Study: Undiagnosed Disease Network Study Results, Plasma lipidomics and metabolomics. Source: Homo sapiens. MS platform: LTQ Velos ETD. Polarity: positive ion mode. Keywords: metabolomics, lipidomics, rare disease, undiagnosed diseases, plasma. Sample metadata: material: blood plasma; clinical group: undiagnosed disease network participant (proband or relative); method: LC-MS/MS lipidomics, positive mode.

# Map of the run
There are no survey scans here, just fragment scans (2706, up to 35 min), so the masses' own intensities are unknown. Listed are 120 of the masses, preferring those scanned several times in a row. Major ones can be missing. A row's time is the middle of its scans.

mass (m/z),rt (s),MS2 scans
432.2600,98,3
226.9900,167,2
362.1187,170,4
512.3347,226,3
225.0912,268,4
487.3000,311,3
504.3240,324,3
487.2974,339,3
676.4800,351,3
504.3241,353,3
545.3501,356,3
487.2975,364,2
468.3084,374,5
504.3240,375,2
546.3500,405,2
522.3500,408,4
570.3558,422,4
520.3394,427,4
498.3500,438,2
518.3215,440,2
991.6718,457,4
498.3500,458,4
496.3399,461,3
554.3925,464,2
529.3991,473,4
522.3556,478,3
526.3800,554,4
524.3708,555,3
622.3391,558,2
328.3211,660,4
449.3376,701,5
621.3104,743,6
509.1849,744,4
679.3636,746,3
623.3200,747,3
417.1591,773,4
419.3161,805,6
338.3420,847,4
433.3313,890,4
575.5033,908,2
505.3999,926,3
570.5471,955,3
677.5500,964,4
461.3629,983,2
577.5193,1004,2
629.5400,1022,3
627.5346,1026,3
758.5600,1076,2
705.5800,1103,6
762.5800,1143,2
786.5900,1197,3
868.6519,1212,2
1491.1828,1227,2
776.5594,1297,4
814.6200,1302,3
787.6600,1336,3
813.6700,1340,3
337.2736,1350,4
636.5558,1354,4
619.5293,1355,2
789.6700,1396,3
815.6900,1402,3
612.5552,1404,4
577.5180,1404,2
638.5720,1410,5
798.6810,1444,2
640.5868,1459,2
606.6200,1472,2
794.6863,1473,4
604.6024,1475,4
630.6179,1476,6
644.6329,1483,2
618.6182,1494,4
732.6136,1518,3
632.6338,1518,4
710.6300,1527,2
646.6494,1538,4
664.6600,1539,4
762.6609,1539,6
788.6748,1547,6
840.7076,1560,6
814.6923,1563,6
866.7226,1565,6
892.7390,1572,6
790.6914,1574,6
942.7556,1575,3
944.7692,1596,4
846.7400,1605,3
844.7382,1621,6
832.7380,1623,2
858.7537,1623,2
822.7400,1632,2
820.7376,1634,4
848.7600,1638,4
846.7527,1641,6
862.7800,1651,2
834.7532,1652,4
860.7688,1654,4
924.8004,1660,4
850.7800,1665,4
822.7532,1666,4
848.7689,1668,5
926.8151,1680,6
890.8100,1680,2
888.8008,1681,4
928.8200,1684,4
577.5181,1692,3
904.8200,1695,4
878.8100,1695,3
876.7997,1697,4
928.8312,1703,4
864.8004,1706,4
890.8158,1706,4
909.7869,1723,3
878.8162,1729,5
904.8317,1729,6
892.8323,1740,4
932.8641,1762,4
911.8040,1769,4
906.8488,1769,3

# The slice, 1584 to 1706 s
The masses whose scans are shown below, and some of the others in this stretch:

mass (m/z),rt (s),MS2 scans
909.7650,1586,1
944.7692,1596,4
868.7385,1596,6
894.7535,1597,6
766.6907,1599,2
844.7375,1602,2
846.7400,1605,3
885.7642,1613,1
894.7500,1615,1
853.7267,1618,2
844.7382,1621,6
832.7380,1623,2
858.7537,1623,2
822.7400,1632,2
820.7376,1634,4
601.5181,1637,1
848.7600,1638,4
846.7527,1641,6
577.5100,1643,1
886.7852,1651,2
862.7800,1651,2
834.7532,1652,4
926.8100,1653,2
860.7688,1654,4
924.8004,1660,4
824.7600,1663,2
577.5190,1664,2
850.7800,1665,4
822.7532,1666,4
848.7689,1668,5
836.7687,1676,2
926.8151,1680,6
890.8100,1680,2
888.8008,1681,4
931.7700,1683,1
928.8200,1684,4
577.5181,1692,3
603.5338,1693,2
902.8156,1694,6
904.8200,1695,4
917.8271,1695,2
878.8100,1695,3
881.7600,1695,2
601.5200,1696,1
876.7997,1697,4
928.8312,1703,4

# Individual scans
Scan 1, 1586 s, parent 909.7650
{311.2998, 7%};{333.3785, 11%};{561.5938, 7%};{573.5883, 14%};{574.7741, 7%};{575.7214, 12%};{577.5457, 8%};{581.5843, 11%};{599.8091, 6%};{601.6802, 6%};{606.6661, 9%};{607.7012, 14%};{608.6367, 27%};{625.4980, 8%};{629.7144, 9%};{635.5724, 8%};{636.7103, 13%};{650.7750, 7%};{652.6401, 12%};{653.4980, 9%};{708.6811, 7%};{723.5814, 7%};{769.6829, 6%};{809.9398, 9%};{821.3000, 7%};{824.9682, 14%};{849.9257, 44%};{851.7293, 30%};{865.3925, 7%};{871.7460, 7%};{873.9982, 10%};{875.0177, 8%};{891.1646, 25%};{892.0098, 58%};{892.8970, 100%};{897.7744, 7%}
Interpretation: Best ion formula, uncertain: C57H101N2O6+. Another ion of the same compound would help confirm this.

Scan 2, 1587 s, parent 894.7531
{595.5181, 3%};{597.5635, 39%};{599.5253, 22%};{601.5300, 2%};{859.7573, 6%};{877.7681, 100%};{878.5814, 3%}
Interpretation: The ion is C57H100NO6+. A better scan would help confirm this. Much of the strong signal is not assigned to this ion.

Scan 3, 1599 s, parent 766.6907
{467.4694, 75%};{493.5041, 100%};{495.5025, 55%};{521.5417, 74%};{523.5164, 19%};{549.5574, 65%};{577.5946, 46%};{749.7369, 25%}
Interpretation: Best ion formula, uncertain: C47H92NO6+. A better scan would help confirm this.

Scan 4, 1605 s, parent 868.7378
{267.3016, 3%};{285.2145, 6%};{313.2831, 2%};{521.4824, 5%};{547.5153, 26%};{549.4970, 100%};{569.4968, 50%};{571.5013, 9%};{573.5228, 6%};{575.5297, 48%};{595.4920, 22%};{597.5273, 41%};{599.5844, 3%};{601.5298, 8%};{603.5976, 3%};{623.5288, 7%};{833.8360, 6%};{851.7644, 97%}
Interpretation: The ion is C55H98NO6+.

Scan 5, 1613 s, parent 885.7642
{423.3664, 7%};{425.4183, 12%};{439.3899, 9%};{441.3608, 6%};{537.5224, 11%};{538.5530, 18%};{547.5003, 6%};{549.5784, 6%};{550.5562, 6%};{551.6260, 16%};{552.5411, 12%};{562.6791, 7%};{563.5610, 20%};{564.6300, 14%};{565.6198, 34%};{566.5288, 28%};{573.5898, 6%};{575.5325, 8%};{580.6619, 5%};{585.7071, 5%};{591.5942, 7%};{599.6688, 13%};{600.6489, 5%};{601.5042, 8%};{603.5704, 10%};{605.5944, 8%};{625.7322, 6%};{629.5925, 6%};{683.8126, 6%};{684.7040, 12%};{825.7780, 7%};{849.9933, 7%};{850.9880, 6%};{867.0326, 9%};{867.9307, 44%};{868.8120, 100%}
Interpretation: Best ion formula, uncertain: C55H101N2O6+. Another ion of the same compound would help confirm this.

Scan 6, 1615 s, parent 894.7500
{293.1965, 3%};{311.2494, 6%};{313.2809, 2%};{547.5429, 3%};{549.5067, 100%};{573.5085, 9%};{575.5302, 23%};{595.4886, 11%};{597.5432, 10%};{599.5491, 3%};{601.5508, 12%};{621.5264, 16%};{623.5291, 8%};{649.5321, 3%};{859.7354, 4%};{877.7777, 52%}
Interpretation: Best ion formula, uncertain: C57H100NO6+. A better scan would help confirm this.

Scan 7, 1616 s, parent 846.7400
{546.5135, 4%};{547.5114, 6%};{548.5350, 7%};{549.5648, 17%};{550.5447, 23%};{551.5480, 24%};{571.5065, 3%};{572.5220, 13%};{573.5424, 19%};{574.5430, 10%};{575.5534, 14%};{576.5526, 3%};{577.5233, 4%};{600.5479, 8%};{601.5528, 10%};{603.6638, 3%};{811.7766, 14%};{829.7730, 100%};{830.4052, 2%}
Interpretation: Best ion formula, uncertain: C53H98NO6+. The selected precursor is its M+2 isotope peak.

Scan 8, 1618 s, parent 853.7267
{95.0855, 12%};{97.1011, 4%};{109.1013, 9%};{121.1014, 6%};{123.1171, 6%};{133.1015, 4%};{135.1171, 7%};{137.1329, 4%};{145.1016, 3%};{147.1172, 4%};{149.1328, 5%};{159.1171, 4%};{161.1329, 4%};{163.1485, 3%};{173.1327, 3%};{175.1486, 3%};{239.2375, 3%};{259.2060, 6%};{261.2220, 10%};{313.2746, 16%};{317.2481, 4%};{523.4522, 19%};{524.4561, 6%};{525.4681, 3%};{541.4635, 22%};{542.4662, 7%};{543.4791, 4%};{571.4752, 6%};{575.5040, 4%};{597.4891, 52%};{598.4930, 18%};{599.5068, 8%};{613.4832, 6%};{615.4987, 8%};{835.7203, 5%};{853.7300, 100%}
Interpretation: Best ion formula, uncertain: C55H97O6+.
Annotated peaks:
95.0855: C7H11+
97.1011: C7H13+
109.1013: C8H13+
121.1014: C9H13+
123.1171: C9H15+
133.1015: C10H13+
135.1171: C10H15+
137.1329: C10H17+
145.1016: C11H13+
147.1172: C11H15+
149.1328: C11H17+
159.1171: C12H15+
161.1329: C12H17+
163.1485: C12H19+
173.1327: C13H17+
175.1486: C13H19+
239.2375: C16H31O+
259.2060: C18H27O+
261.2220: C18H29O+
313.2746: C19H37O3+
317.2481: C21H33O2+
523.4522: C36H59O2+
525.4681: C36H61O2+
541.4635: C36H61O3+
543.4791: C36H63O3+
571.4752: C37H63O4+
575.5040: C37H67O4+
597.4891: C39H65O4+
613.4832: C39H65O5+
615.4987: C39H67O5+
835.7203: C55H95O5+ (H2O lost)
853.7300: C55H97O6+ precursor

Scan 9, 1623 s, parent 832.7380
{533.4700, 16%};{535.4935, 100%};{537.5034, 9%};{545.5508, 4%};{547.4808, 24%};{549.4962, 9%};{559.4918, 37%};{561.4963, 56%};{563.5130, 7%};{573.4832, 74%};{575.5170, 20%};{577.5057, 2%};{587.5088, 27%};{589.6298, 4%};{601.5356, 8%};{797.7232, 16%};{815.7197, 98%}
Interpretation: Best ion formula, uncertain: C52H98NO6+. A better scan would help confirm this.

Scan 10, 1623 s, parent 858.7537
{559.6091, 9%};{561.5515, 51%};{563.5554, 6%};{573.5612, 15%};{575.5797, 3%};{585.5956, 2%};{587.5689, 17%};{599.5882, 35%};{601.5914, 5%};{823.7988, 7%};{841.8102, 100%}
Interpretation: Best ion formula, uncertain: C54H100NO6+. A better scan would help confirm this.

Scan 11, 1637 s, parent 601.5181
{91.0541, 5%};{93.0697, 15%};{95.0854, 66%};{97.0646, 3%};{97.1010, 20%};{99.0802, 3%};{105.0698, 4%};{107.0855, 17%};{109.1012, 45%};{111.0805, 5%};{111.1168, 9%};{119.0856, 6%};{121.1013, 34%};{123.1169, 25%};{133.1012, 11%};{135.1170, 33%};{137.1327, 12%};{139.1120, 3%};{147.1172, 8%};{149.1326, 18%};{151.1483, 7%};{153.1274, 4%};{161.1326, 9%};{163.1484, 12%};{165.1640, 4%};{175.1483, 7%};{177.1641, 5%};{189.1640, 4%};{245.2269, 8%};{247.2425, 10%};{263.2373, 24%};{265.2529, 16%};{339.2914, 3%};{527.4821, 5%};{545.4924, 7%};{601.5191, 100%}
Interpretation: Best ion formula, uncertain: C39H69O4+.
Annotated peaks:
91.0541: C7H7+
93.0697: C7H9+
95.0854: C7H11+
97.0646: C6H9O+
97.1010: C7H13+
99.0802: C6H11O+
105.0698: C8H9+
107.0855: C8H11+
109.1012: C8H13+
111.0805: C7H11O+
111.1168: C8H15+
119.0856: C9H11+
121.1013: C9H13+
123.1169: C9H15+
133.1012: C10H13+
135.1170: C10H15+
137.1327: C10H17+
139.1120: C9H15O+
147.1172: C11H15+
149.1326: C11H17+
151.1483: C11H19+
153.1274: C10H17O+
161.1326: C12H17+
163.1484: C12H19+
165.1640: C12H21+
175.1483: C13H19+
177.1641: C13H21+
189.1640: C14H21+
245.2269: C18H29+
247.2425: C18H31+
263.2373: C18H31O+
265.2529: C18H33O+
527.4821: C36H63O2+ (C3H6O2 lost)
545.4924: C36H65O3+ (C3H4O lost)
601.5191: C39H69O4+ precursor

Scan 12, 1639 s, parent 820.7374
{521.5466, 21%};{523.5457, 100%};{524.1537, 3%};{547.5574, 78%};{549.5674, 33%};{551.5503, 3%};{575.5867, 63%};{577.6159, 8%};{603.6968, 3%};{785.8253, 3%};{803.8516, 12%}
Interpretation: Best ion formula, uncertain: C51H98NO6+. A better scan would help confirm this.

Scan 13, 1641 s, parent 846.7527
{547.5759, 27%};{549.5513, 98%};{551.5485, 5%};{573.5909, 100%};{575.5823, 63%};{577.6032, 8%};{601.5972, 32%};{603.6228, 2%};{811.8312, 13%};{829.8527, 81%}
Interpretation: The ion is C53H100NO6+. A better scan would help confirm this.

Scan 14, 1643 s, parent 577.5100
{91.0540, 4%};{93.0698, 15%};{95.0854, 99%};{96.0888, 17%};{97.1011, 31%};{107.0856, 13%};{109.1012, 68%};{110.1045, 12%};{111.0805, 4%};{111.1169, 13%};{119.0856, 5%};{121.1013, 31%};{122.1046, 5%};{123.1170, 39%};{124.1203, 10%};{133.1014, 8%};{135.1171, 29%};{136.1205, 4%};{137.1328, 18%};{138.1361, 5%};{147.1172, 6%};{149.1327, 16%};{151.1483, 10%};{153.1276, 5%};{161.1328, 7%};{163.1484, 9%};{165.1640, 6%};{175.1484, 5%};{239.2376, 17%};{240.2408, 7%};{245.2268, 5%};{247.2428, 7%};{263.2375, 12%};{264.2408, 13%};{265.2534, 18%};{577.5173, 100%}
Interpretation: By mass alone: 165.1640 C12H21+, 163.1484 C12H19+, 161.1328 C12H17+, 151.1483 C11H19+, 149.1327 C11H17+, 147.1172 C11H15+, 137.1328 C10H17+, 135.1171 C10H15+, 133.1014 C10H13+, 123.1170 C9H15+, 121.1013 C9H13+, 111.1169 C8H15+, 109.1012 C8H13+, 107.0856 C8H11+, 97.1011 C7H13+, 95.0854 C7H11+, 93.0698 C7H9+. Tentative formulas, best first: C39H65N2O+, score 0.14.

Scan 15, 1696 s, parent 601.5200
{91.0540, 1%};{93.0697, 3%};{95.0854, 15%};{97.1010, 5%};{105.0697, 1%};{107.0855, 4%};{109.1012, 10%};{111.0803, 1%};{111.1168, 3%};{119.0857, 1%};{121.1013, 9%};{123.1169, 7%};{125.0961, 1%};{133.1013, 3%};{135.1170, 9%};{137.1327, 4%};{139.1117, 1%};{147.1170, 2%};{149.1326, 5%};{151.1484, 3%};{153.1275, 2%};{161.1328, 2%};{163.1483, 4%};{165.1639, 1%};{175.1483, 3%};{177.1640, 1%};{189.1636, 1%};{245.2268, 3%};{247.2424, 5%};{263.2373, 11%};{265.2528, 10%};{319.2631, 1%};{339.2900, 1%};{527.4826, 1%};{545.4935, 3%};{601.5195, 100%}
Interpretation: C39H69O4+; most likely C39H70O5 as [M+H-H2O]+. No structure assigned.
Annotated peaks:
91.0540: C7H7+
93.0697: C7H9+
95.0854: C7H11+
97.1010: C7H13+
105.0697: C8H9+
107.0855: C8H11+
109.1012: C8H13+
111.0803: C7H11O+
111.1168: C8H15+
119.0857: C9H11+
121.1013: C9H13+
123.1169: C9H15+
125.0961: C8H13O+
133.1013: C10H13+
135.1170: C10H15+
137.1327: C10H17+
139.1117: C9H15O+
147.1170: C11H15+
149.1326: C11H17+
151.1484: C11H19+
153.1275: C10H17O+
161.1328: C12H17+
163.1483: C12H19+
165.1639: C12H21+
175.1483: C13H19+
177.1640: C13H21+
189.1636: C14H21+
245.2268: C18H29+
247.2424: C18H31+
263.2373: C18H31O+
265.2528: C18H33O+
319.2631: C21H35O2+
339.2900: C21H39O3+
527.4826: C36H63O2+ (C3H6O2 lost)
545.4935: C36H65O3+ (C3H4O lost)
601.5195: C39H69O4+ precursor

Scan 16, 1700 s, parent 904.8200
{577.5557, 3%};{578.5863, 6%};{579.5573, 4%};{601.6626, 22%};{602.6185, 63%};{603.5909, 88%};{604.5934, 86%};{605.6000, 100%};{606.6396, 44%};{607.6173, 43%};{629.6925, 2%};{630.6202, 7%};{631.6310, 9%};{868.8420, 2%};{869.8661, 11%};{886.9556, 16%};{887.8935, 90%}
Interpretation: Best ion formula, uncertain: C57H108NO6+. The selected precursor is its M+2 isotope peak.

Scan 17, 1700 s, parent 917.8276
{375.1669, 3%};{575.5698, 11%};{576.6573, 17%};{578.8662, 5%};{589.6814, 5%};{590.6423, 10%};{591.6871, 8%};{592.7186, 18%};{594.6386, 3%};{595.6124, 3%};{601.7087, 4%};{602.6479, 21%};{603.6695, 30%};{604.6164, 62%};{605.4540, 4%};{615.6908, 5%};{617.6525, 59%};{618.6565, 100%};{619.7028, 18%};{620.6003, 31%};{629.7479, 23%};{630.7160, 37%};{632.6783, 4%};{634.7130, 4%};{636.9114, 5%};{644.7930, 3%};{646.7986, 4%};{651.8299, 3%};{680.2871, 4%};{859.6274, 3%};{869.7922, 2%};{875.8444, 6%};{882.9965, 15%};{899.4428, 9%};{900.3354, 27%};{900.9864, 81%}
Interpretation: Best ion formula, uncertain: C57H109N2O6+. Another ion of the same compound would help confirm this.

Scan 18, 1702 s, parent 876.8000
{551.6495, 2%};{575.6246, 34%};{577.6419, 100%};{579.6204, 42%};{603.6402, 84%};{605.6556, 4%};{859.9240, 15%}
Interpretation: Best ion formula, uncertain: C55H106NO6+. A better scan would help confirm this.

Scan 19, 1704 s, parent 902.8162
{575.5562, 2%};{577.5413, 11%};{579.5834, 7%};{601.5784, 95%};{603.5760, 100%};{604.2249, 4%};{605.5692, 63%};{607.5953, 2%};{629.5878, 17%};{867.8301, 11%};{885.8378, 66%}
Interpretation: The ion is C57H108NO6+. A better scan would help confirm this.

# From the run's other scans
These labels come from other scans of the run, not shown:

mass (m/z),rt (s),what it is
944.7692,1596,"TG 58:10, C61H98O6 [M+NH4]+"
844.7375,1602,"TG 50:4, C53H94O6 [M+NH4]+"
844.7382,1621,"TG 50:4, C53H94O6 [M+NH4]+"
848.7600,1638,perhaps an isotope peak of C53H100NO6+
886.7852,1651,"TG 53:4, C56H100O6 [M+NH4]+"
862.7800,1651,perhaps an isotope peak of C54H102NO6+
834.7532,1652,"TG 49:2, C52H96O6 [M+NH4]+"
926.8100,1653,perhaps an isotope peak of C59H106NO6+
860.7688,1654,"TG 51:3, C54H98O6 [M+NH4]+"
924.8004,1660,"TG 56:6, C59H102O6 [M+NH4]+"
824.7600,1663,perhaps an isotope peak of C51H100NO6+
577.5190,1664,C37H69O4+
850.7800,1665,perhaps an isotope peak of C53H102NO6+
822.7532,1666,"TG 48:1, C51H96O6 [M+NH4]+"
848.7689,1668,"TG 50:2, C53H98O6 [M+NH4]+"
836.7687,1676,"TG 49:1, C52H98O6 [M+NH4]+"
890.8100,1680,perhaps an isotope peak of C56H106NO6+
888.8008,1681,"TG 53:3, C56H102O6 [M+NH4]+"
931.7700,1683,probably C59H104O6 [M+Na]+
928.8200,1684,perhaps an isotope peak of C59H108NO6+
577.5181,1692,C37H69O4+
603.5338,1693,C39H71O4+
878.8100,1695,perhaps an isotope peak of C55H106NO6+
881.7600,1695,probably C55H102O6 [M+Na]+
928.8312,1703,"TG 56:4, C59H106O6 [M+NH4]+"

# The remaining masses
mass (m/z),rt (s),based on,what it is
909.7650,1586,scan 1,tentatively C57H101N2O6+
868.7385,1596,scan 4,probably C55H98NO6+
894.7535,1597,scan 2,probably C57H100NO6+ (the spectrum may be mixed)
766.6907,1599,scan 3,tentatively C47H92NO6+
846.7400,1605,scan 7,perhaps an isotope peak of C53H98NO6+
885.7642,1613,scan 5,tentatively C55H101N2O6+
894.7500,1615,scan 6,tentatively C57H100NO6+
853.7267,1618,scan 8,tentatively C55H97O6+
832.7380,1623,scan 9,tentatively C52H98NO6+
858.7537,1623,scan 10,tentatively C54H100NO6+
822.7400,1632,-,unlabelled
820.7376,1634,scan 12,tentatively C51H98NO6+
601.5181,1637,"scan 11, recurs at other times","tentatively C39H69O4+ (perhaps background, or a peak's tail)"
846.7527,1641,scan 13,probably C53H100NO6+
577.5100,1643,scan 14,unlabelled
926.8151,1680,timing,probably [M+NH4]+ of the molecule that gives 931.7700 (C59H104O6)
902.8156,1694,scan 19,probably C57H108NO6+
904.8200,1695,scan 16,perhaps an isotope peak of C57H108NO6+
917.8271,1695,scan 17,tentatively C57H109N2O6+
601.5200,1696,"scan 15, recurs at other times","probably C39H70O5 [M+H-H2O]+ (perhaps background, or a peak's tail)"
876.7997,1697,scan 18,tentatively C55H106NO6+

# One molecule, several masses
- At 1683 s, 2 masses probably come from one molecule, C59H104O6: 931.7700 [M+Na]+ and 926.8151 [M+NH4]+.